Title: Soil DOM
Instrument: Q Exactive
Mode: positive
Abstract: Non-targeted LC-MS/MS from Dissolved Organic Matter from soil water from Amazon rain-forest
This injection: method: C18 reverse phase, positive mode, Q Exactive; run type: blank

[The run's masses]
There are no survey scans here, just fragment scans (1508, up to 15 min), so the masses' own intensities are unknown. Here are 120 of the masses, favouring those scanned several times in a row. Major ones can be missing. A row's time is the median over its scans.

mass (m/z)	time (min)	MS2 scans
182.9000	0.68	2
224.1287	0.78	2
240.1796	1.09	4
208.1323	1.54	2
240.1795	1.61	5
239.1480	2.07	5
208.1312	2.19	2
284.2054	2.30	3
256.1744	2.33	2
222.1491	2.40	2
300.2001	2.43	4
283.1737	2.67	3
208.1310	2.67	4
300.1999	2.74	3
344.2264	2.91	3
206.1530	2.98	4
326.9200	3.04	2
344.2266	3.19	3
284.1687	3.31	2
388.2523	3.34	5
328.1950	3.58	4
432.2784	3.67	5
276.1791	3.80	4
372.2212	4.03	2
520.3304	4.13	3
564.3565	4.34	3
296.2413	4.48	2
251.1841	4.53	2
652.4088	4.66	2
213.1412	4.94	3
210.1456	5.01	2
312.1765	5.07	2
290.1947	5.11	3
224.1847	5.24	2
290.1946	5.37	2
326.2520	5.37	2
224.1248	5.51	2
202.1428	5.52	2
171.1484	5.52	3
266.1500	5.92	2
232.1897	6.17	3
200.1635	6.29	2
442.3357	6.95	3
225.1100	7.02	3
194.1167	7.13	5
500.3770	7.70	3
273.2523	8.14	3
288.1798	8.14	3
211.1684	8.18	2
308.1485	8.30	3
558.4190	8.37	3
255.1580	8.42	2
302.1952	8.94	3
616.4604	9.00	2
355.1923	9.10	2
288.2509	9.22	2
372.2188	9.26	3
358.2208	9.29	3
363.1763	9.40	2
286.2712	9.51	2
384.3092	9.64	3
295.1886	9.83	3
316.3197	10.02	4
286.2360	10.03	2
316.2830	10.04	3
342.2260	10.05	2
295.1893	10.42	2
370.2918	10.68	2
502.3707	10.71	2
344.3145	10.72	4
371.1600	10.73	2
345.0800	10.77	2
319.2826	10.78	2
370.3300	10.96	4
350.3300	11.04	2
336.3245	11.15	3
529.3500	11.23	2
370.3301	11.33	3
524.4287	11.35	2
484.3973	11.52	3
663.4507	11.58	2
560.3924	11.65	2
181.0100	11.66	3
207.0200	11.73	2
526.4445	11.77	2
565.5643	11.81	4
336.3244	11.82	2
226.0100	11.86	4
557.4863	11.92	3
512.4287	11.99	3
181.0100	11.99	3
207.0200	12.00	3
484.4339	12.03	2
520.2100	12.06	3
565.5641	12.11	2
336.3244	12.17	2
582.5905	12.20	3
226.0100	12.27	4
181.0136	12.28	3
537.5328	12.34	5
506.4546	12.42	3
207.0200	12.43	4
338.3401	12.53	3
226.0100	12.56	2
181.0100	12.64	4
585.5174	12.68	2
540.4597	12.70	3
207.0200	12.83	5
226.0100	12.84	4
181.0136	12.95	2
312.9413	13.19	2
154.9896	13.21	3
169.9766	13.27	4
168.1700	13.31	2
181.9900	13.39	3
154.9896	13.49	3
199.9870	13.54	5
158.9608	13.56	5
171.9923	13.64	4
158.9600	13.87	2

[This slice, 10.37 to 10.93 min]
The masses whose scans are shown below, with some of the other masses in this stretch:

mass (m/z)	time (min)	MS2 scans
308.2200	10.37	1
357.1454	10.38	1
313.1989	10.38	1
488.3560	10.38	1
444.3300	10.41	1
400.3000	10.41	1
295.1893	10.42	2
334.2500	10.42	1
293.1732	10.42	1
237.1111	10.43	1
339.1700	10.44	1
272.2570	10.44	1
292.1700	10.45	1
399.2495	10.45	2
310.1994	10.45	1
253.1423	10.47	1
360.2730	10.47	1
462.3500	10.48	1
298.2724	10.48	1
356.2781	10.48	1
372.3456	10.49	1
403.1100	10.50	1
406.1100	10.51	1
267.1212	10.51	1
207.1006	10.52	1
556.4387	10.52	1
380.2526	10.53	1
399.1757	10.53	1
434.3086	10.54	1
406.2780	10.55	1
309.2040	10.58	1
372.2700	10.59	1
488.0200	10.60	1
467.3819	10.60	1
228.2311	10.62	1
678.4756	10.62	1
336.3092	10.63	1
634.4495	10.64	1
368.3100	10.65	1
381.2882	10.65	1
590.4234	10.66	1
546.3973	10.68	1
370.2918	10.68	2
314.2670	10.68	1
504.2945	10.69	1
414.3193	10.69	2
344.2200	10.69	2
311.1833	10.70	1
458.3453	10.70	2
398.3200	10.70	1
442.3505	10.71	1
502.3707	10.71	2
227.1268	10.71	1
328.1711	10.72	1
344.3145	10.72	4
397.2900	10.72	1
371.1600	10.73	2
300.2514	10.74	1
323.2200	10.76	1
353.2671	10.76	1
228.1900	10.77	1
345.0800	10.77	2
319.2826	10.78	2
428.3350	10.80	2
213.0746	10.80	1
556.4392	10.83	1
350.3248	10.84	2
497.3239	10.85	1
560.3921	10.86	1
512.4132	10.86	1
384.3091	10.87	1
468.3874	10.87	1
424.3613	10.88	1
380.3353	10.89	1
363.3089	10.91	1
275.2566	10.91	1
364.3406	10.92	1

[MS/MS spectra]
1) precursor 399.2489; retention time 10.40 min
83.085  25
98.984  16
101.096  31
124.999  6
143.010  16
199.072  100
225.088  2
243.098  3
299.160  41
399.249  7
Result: Tri(butoxyethyl)phosphate, C18H39O7P, [M+H]+, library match (level 2). SMILES CCCCOCCOP(=O)(OCCOCCCC)OCCOCCCC.
Assigned peaks:
  83.085: C6H11+
  98.984: H4O4P+
  101.096: C6H13O+ (piece *CCOCCCC)
  124.999: C2H6O4P+
  143.010: C2H8O5P+
  199.072: C6H16O5P+
  225.088: C8H18O5P+ (C10H22O2 lost)
  243.098: C8H20O6P+ (C10H20O lost)
  299.160: C12H28O6P+ (piece *OP(=O)(OCCOCCCC)OCCOCCCC)
  399.249: C18H40O7P+ (precursor)

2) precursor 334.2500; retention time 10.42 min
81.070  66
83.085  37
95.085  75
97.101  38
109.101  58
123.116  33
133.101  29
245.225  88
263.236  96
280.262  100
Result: Fragments with one fitting formula: 133.101 C10H13+, 123.116 C9H15+, 109.101 C8H13+, 97.101 C7H13+, 95.085 C7H11+, 83.085 C6H11+, 81.070 C6H9+. Formula: undetermined. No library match.

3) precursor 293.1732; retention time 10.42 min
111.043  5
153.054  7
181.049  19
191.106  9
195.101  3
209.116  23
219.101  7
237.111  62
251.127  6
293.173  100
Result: Ion formula C17H25O4+; adduct and structure open. Confidence 0.99.
Assigned peaks:
  111.043: C6H7O2+ (C11H18O2 lost)
  153.054: C8H9O3+ (C9H16O lost)
  181.049: C9H9O4+ (C8H16 lost)
  191.106: C12H15O2+ (C5H10O2 lost)
  195.101: C11H15O3+ (C6H10O lost)
  209.116: C12H17O3+ (C5H8O lost)
  219.101: C13H15O3+ (C4H10O lost)
  237.111: C13H17O4+ (C4H8 lost)
  251.127: C14H19O4+ (C3H6 lost)
  293.173: C17H25O4+ (precursor)

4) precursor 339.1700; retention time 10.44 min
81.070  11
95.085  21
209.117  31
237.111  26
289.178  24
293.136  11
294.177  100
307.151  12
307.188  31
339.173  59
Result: Fragments with one fitting formula: 95.085 C7H11+, 81.070 C6H9+. Formula: undetermined. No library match.

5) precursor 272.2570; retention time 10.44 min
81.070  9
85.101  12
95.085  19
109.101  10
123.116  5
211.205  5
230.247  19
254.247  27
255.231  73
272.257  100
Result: Formula C16H33NO2, ion [M+H]+. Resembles Myristoyl Ethanolamide (CCCCCCCCCCCCCC(=O)NCCO) but not peak for peak; possibly an isomer. In shorthand, NAE 14:0. Chain isomers are possible.
Assigned peaks:
  81.070: C6H9+
  85.101: C6H13+ (C10H21NO2 lost)
  95.085: C7H11+
  109.101: C8H13+
  123.116: C9H15+
  211.205: C14H27O+ (C2H7NO lost)
  254.247: C16H32NO+ (H2O lost)
  255.231: C16H31O2+ (NH3 lost)
  272.257: C16H34NO2+ (precursor)

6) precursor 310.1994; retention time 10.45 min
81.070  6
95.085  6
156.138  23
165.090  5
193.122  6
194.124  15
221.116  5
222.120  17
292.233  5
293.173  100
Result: Ion formula probably C17H28NO4+. Confidence 0.71.
Assigned peaks:
  81.070: C6H9+
  95.085: C7H11+
  156.138: C9H18NO+ (C8H10O3 lost)
  165.090: C10H13O2+ (C7H15NO2 lost)
  193.122: C12H17O2+ (C5H11NO2 lost)
  221.116: C13H17O3+ (C4H11NO lost)
  293.173: C17H25O4+ (NH3 lost)

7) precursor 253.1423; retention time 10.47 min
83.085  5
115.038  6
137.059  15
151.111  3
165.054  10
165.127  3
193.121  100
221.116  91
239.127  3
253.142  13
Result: C14H21O4+; most likely C14H20O4 as [M+H]+. No structure assigned. Confidence 0.98.
Assigned peaks:
  83.085: C6H11+ (C8H10O4 lost)
  115.038: C5H7O3+ (C9H14O lost)
  137.059: C8H9O2+ (C6H12O2 lost)
  165.054: C9H9O3+ (C5H12O lost)
  193.121: C12H17O2+ (C2H4O2 lost)
  221.116: C13H17O3+ (CH4O lost)
  253.142: C14H21O4+ (precursor)
Chance of each structure for C14H20O4 [M+H]+:
  COC(=O)CCC(=O)C1=C(C)C(=O)CCC1(C)C (in silico): 9%
  COC(=O)C1(C)CC2C(=O)CC1(C)C(=O)C2(C)C: 7%
  something else: 84%

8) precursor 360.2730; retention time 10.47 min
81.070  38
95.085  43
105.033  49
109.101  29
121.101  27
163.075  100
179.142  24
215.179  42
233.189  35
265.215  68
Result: C19H38NO5+; most likely C19H34O5 as [M+NH4]+. No structure assigned. Confidence 0.94.
Assigned peaks:
  81.070: C6H9+
  95.085: C7H11+
  105.033: C7H5O+
  109.101: C8H13+
  121.101: C9H13+
  163.075: C10H11O2+
  179.142: C12H19O+
  215.179: C16H23+
  233.189: C16H25O+
  265.215: C17H29O2+

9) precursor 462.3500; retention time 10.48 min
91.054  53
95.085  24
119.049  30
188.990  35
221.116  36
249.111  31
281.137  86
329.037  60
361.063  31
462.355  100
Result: Fragments with one fitting formula: 95.085 C7H11+, 91.054 C7H7+. Formula: undetermined. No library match.

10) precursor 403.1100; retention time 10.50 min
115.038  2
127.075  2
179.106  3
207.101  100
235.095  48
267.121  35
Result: Tentative formulas, best first: C17H20N2NaO8+ 0.09. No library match.

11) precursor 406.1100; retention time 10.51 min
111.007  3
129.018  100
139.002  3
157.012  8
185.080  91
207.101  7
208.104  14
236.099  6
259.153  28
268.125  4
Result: Fragments with one fitting formula: 157.012 C6H5O5+, 129.018 C5H5O4+. Tentative formulas, best first: C14H25KNO10+ 0.08. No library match.

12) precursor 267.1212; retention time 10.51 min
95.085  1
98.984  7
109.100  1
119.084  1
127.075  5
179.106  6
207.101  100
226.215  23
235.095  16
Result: Ion formula probably C14H19O5+. Confidence 0.73.
Assigned peaks:
  127.075: C7H11O2+ (C7H8O3 lost)
  179.106: C11H15O2+ (C3H4O3 lost)
  207.101: C12H15O3+ (C2H4O2 lost)
  235.095: C13H15O4+ (CH4O lost)
Chance of each structure for C14H18O5 [M+H]+:
  [(E)-3-(2,4,6-trimethoxyphenyl)prop-2-enyl] acetate, COc1cc(OC)c(C=CCOC(C)=O)c(OC)c1: 11%
  something else: 89%

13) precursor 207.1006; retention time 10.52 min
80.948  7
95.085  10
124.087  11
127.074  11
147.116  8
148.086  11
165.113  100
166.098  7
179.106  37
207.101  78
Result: Neutral losses: CO to 179.106. Fragments with one fitting formula: 148.086 C8H10N3+, 127.074 C7H11O2+, 95.085 C7H11+. Formula: undetermined. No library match.

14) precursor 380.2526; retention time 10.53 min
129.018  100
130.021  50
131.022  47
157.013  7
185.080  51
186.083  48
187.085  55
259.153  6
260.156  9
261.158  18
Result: Fragments with one fitting formula: 157.013 C6H5O5+, 129.018 C5H5O4+. Formula: undetermined. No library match.

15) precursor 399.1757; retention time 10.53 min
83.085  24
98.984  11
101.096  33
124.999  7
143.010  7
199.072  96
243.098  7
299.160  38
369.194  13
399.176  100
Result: Tentative formulas, best first: C16H32O9P+ 0.52; C21H28NaO6+ 0.21. The first would be C16H31O9P as [M+H]+. Assuming C16H32O9P+: assigned ions: 299.160 C12H28O6P+, 243.098 C8H20O6P+, 199.072 C6H16O5P+, 143.010 C2H8O5P+, 124.999 C2H6O4P+, 101.096 C6H13O+, 98.984 H4O4P+, 83.085 C6H11+. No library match.

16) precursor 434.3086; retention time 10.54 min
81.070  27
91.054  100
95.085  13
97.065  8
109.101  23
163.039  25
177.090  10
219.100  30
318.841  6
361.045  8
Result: Tentative formulas, best first: C22H44NO7+ 0.59. Assuming C22H44NO7+: fragments: 219.100 C13H15O3+, 177.090 C11H13O2+, 163.039 C9H7O3+, 109.101 C8H13+, 97.065 C6H9O+, 95.085 C7H11+, 91.054 C7H7+, 81.070 C6H9+. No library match.

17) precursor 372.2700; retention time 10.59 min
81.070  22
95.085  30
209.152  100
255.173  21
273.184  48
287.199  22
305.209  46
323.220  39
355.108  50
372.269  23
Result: Fragments with one fitting formula: 95.085 C7H11+, 81.070 C6H9+. Formula: undetermined. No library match.

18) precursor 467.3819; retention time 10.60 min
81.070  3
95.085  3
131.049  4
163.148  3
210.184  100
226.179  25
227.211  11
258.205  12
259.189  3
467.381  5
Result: Ion formula C27H51N2O4+; adduct and structure open. Confidence 0.98.
Assigned peaks:
  131.049: C9H7O+
  210.184: C13H24NO+
  226.179: C13H24NO2+
  227.211: C13H27N2O+
  258.205: C14H28NO3+
  467.381: C27H51N2O4+ (precursor)

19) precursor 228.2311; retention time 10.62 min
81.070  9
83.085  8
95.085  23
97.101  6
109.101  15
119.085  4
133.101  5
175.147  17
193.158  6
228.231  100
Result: Ion formula C14H30NO+; adduct and structure open. Confidence 0.97.
Assigned peaks:
  81.070: C6H9+
  83.085: C6H11+ (C8H19NO lost)
  95.085: C7H11+
  97.101: C7H13+ (C7H17NO lost)
  109.101: C8H13+
  228.231: C14H30NO+ (precursor)

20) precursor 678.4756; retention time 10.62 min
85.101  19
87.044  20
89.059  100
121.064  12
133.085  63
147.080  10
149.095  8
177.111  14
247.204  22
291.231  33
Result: [M+NH4]+ of C35H64O11; a weak lead is CCCCCCCCCc1ccc(OCCOCCOCCOCCOCCOCCOCCOCCOCCOCCO)cc1 or something close to it. Confidence 0.52. Likely class: Phenol ethers.
Assigned peaks:
  85.101: C6H13+
  87.044: C4H7O2+
  89.059: C4H9O2+
  121.064: C8H9O+
  133.085: C6H13O3+
  147.080: C10H11O+
  149.095: C10H13O+
  177.111: C8H17O4+
  247.204: C17H27O+
  291.231: C19H31O2+
Chance of each structure for C35H64O11 [M+NH4]+:
  CCCCCCCCCc1ccc(OCCOCCOCCOCCOCCOCCOCCOCCOCCOCCO)cc1: 18%
  CCCCCCC(C)(C)c1ccc(OCCOCCOCCOCCOCCOCCOCCOCCOCCOCCO)cc1: 14%
  CC(C)CC(C)CC(C)c1ccc(OCCOCCOCCOCCOCCOCCOCCOCCOCCOCCO)cc1: 6%
  something else: 62%

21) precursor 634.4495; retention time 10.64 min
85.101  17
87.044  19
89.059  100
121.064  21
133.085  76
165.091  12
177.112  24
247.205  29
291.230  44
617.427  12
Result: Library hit: Nonoxynol-9; C33H60O10; [M+NH4]+; CCCCCCCCCc1ccc(OCCOCCOCCOCCOCCOCCOCCOCCOCCO)cc1.
Assigned peaks:
  85.101: C6H13+ (piece *CCCCCC)
  87.044: C4H7O2+
  89.059: C4H9O2+ (piece *CCOCCO)
  121.064: C8H9O+
  133.085: C6H13O3+ (piece *CCOCCOCCO)
  165.091: C10H13O2+
  177.112: C8H17O4+ (piece *CCOCCOCCOCCO)
  247.205: C17H27O+ (piece *CCOc1ccc(CCCCCCCCC)cc1)
  291.230: C19H31O2+ (piece *CCOCCOc1ccc(CCCCCCCCC)cc1)

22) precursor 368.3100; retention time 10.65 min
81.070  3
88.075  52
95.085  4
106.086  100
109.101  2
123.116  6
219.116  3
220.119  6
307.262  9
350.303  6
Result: Fragments with one fitting formula: 106.086 C4H12NO2+, 88.075 C4H10NO+. Formula: undetermined. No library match.

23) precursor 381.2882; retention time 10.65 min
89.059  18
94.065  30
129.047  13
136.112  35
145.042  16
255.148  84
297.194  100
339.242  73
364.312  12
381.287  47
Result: [M+H]+ of C25H36N2O; best candidate, uncertain: 1,3-bis[2,6-di(propan-2-yl)phenyl]urea, CC(C)c1cccc(C(C)C)c1NC(=O)Nc1c(C(C)C)cccc1C(C)C. Confidence 0.59. Likely class: Benzene and substituted derivatives.
Assigned peaks:
  94.065: C6H8N+
  136.112: C9H14N+
  255.148: C16H19N2O+ (C9H18 lost)
  297.194: C19H25N2O+ (C6H12 lost)
  339.242: C22H31N2O+ (C3H6 lost)
  381.287: C25H37N2O+ (precursor)
Chance of each structure for C25H36N2O [M+H]+:
  1,3-bis[2,6-di(propan-2-yl)phenyl]urea, CC(C)c1cccc(C(C)C)c1NC(=O)Nc1c(C(C)C)cccc1C(C)C: 59%
  something else: 41%

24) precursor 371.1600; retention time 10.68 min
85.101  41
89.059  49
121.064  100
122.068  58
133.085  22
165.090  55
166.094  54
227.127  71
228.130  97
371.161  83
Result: Fragments with one fitting formula: 165.090 C10H13O2+, 133.085 C6H13O3+, 121.064 C8H9O+, 89.059 C4H9O2+, 85.101 C6H13+. Formula: undetermined. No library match.

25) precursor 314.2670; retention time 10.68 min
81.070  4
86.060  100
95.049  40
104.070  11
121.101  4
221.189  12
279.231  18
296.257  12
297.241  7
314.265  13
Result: Ion formula C18H36NO3+; adduct and structure open. Confidence 0.98.
Assigned peaks:
  86.060: C4H8NO+
  95.049: C6H7O+
  104.070: C4H10NO2+
  121.101: C9H13+
  221.189: C15H25O+
  279.231: C18H31O2+ (H2O + NH3 lost)
  296.257: C18H34NO2+ (H2O lost)
  297.241: C18H33O3+ (NH3 lost)
  314.265: C18H36NO3+ (precursor)

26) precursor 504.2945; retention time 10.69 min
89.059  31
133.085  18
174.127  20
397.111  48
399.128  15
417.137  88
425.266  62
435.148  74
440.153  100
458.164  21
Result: Fragments with one fitting formula: 174.127 C12H16N+, 133.085 C6H13O3+, 89.059 C4H9O2+. Formula: undetermined. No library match.

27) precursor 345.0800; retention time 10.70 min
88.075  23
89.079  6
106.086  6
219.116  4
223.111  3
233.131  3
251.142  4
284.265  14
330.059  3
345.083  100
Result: Fragments with one fitting formula: 106.086 C4H12NO2+, 88.075 C4H10NO+. Formula: undetermined. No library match.

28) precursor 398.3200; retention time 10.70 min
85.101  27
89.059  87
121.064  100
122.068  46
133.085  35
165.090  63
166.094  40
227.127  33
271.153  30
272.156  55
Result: Fragments with one fitting formula: 165.090 C10H13O2+, 133.085 C6H13O3+, 121.064 C8H9O+, 89.059 C4H9O2+, 85.101 C6H13+. Formula: undetermined. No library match.

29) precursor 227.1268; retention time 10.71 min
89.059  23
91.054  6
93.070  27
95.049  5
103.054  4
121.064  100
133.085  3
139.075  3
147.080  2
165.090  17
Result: Ion formula C12H19O4+; adduct and structure open. Confidence 1.00.
Assigned peaks:
  89.059: C4H9O2+ (C8H10O2 lost)
  91.054: C7H7+ (C5H12O4 lost)
  93.070: C7H9+ (C5H10O4 lost)
  95.049: C6H7O+ (C6H12O3 lost)
  103.054: C8H7+
  121.064: C8H9O+ (C4H10O3 lost)
  165.090: C10H13O2+ (C2H6O2 lost)

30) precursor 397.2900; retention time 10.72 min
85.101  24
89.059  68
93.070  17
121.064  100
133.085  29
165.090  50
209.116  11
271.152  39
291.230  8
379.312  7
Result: Fragments with one fitting formula: 165.090 C10H13O2+, 133.085 C6H13O3+, 121.064 C8H9O+, 93.070 C7H9+, 89.059 C4H9O2+, 85.101 C6H13+. Formula: undetermined. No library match.

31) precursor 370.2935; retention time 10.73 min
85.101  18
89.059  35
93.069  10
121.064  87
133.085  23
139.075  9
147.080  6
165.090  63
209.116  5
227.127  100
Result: C21H40NO4+; most likely C21H36O4 as [M+NH4]+. No structure assigned. Confidence 0.99. Likely class: Phenol ethers.
Assigned peaks:
  85.101: C6H13+
  93.069: C7H9+
  121.064: C8H9O+
  139.075: C8H11O2+
  147.080: C10H11O+
  165.090: C10H13O2+
  227.127: C12H19O4+ (C9H21N lost)
Chance of each structure for C21H36O4 [M+NH4]+:
  CCCCCCC(C)(C)c1ccc(OCCOCCOCCO)cc1: 29%
  something else: 71%

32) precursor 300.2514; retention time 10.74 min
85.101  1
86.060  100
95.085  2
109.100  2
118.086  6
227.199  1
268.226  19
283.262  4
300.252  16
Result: C17H34NO3+; most likely C17H33NO3 as [M+H]+. No structure assigned. Confidence 0.86.
Assigned peaks:
  86.060: C4H8NO+
  118.086: C5H12NO2+ (C12H22O lost)
  268.226: C16H30NO2+ (CH4O lost)
  300.252: C17H34NO3+ (precursor)

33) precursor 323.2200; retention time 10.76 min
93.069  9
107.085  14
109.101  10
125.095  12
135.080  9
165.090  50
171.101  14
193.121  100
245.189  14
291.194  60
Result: C19H31O4+; most likely C19H30O4 as [M+H]+. No structure assigned. Confidence 0.97.
Assigned peaks:
  93.069: C7H9+
  107.085: C8H11+
  109.101: C8H13+
  125.095: C8H13O+ (C11H18O3 lost)
  135.080: C9H11O+ (C10H20O3 lost)
  165.090: C10H13O2+ (C9H18O2 lost)
  171.101: C9H15O3+ (C10H16O lost)
  193.121: C12H17O2+ (C7H14O2 lost)
  245.189: C17H25O+ (C2H6O3 lost)
  291.194: C18H27O3+ (CH4O lost)

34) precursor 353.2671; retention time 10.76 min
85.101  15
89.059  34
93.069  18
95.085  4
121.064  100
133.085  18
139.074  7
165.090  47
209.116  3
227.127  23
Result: C21H37O4+; most likely C21H36O4 as [M+H]+. No structure assigned. Confidence 0.99.
Assigned peaks:
  85.101: C6H13+
  93.069: C7H9+
  95.085: C7H11+
  121.064: C8H9O+
  139.074: C8H11O2+
  165.090: C10H13O2+ (C11H24O2 lost)
  227.127: C12H19O4+ (C9H18 lost)
Chance of each structure for C21H36O4 [M+H]+:
  2-[2-[2-(4-nonylphenoxy)ethoxy]ethoxy]ethanol, CCCCCCCCCc1ccc(OCCOCCOCCO)cc1: 20%
  CCCCCCC(C)(C)c1ccc(OCCOCCOCCO)cc1: 7%
  something else: 73%

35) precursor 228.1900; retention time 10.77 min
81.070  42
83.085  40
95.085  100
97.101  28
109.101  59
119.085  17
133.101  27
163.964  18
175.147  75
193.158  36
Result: Formula: undetermined. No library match.

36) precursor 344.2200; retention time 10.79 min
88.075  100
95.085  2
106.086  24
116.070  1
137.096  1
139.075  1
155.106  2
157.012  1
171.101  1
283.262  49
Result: Fragments with one fitting formula: 106.086 C4H12NO2+, 88.075 C4H10NO+. Formula: undetermined. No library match.

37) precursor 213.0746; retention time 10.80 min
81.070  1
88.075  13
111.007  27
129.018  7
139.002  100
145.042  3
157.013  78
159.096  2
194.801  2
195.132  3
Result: Ion formula C10H13O5+; adduct and structure open. Confidence 0.97.
Assigned peaks:
  111.007: C5H3O3+ (C5H10O2 lost)
  129.018: C5H5O4+ (C5H8O lost)
  157.013: C6H5O5+ (C4H8 lost)

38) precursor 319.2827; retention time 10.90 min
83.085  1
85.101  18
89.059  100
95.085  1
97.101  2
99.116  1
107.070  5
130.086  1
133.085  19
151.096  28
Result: C18H38O4, [M+H]+: Triethylene Glycol Monododecyl Ether or an isomer (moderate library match). CCCCCCCCCCCCOCCOCCOCCO Chain isomers are possible.
Assigned peaks:
  85.101: C6H13+
  97.101: C7H13+
  99.116: C7H15+
  107.070: C4H11O3+
  151.096: C6H15O4+ (C12H24 lost)

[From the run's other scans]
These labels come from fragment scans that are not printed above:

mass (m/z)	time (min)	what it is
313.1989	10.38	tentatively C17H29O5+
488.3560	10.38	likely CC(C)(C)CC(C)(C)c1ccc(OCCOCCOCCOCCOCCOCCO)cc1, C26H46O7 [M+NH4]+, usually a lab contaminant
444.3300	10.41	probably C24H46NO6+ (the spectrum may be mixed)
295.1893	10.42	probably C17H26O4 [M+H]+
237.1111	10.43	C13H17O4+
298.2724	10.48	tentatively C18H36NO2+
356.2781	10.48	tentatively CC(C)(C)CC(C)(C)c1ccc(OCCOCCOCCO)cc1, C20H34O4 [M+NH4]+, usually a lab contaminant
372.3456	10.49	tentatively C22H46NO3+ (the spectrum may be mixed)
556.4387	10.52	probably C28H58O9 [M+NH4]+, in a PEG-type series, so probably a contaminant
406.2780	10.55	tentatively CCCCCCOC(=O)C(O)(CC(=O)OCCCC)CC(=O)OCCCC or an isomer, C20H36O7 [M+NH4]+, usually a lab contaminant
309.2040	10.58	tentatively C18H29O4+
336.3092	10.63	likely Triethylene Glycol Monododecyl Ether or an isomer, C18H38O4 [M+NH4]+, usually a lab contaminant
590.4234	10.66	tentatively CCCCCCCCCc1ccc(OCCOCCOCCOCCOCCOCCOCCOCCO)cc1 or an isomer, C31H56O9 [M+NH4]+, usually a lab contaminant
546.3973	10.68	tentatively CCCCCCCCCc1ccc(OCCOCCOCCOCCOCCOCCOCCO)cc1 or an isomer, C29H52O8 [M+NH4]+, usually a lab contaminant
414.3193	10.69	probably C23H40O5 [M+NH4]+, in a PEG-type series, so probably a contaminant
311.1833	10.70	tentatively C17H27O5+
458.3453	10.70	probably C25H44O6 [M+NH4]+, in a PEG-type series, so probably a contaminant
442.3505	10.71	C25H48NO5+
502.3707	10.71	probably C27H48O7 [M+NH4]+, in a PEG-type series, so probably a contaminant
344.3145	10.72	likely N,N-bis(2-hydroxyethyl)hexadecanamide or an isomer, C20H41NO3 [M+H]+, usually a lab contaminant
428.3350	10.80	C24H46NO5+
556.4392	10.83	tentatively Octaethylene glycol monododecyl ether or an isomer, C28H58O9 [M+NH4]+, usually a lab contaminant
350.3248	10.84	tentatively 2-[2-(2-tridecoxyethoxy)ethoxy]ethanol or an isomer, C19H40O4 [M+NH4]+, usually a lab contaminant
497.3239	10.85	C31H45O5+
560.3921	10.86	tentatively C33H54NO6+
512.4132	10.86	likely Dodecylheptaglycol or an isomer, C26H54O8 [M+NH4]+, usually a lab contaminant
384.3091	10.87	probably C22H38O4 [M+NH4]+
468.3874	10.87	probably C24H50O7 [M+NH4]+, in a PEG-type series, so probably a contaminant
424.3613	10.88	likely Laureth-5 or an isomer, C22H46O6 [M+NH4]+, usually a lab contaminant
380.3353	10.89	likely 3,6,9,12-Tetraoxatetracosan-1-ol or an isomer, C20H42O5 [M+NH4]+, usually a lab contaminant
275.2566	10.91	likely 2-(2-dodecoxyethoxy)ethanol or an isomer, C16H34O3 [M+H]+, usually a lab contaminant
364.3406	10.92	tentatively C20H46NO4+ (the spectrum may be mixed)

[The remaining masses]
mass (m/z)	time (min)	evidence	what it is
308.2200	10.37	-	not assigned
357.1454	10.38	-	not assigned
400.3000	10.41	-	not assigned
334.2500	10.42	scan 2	not assigned
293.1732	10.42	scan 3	C17H25O4+
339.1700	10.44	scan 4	not assigned
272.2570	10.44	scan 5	tentatively Myristoyl Ethanolamide or an isomer, C16H33NO2 [M+H]+
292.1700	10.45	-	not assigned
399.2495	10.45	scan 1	putatively Tri(butoxyethyl)phosphate, C18H39O7P [M+H]+, usually a lab contaminant
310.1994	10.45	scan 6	tentatively C17H28NO4+
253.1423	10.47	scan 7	probably C14H20O4 [M+H]+
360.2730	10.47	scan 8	probably C19H34O5 [M+NH4]+
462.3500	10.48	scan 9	not assigned
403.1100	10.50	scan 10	not assigned
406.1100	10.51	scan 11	not assigned
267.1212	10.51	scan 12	tentatively C14H19O5+
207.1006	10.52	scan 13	not assigned
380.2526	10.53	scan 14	not assigned
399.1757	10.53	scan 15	not assigned
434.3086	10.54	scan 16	not assigned
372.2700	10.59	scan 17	not assigned
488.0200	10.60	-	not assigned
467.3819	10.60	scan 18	C27H51N2O4+
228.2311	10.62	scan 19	C14H30NO+
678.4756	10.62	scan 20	tentatively CCCCCCCCCc1ccc(OCCOCCOCCOCCOCCOCCOCCOCCOCCOCCO)cc1 or an isomer, C35H64O11 [M+NH4]+, usually a lab contaminant
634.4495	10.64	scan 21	putatively Nonoxynol-9, C33H60O10 [M+NH4]+, usually a lab contaminant
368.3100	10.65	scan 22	not assigned
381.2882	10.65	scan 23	tentatively 1,3-bis[2,6-di(propan-2-yl)phenyl]urea, C25H36N2O [M+H]+, usually a lab contaminant
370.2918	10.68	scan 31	probably C21H36O4 [M+NH4]+, in a PEG-type series, so probably a contaminant
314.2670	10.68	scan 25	C18H36NO3+
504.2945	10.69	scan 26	not assigned
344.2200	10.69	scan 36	not assigned
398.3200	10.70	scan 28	not assigned
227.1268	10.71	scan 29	C12H19O4+
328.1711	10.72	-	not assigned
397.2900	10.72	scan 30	not assigned
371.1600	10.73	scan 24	not assigned
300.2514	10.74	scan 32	probably C17H33NO3 [M+H]+
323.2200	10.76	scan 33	probably C19H30O4 [M+H]+
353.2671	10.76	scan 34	probably C21H36O4 [M+H]+
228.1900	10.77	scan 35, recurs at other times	not assigned (perhaps background, or a peak's tail)
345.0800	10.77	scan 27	not assigned
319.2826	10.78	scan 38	tentatively Triethylene Glycol Monododecyl Ether or an isomer, C18H38O4 [M+H]+, usually a lab contaminant
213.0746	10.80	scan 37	C10H13O5+
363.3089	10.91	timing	probably [M+H]+ of the molecule that gives 380.3353 (likely 3,6,9,12-Tetraoxatetracosan-1-ol or an isomer), usually a lab contaminant

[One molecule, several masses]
- At 10.89 min, 2 masses probably come from one molecule, likely 3,6,9,12-Tetraoxatetracosan-1-ol or an isomer (C20H42O5), usually a lab contaminant: 380.3353 [M+NH4]+ and 363.3089 [M+H]+.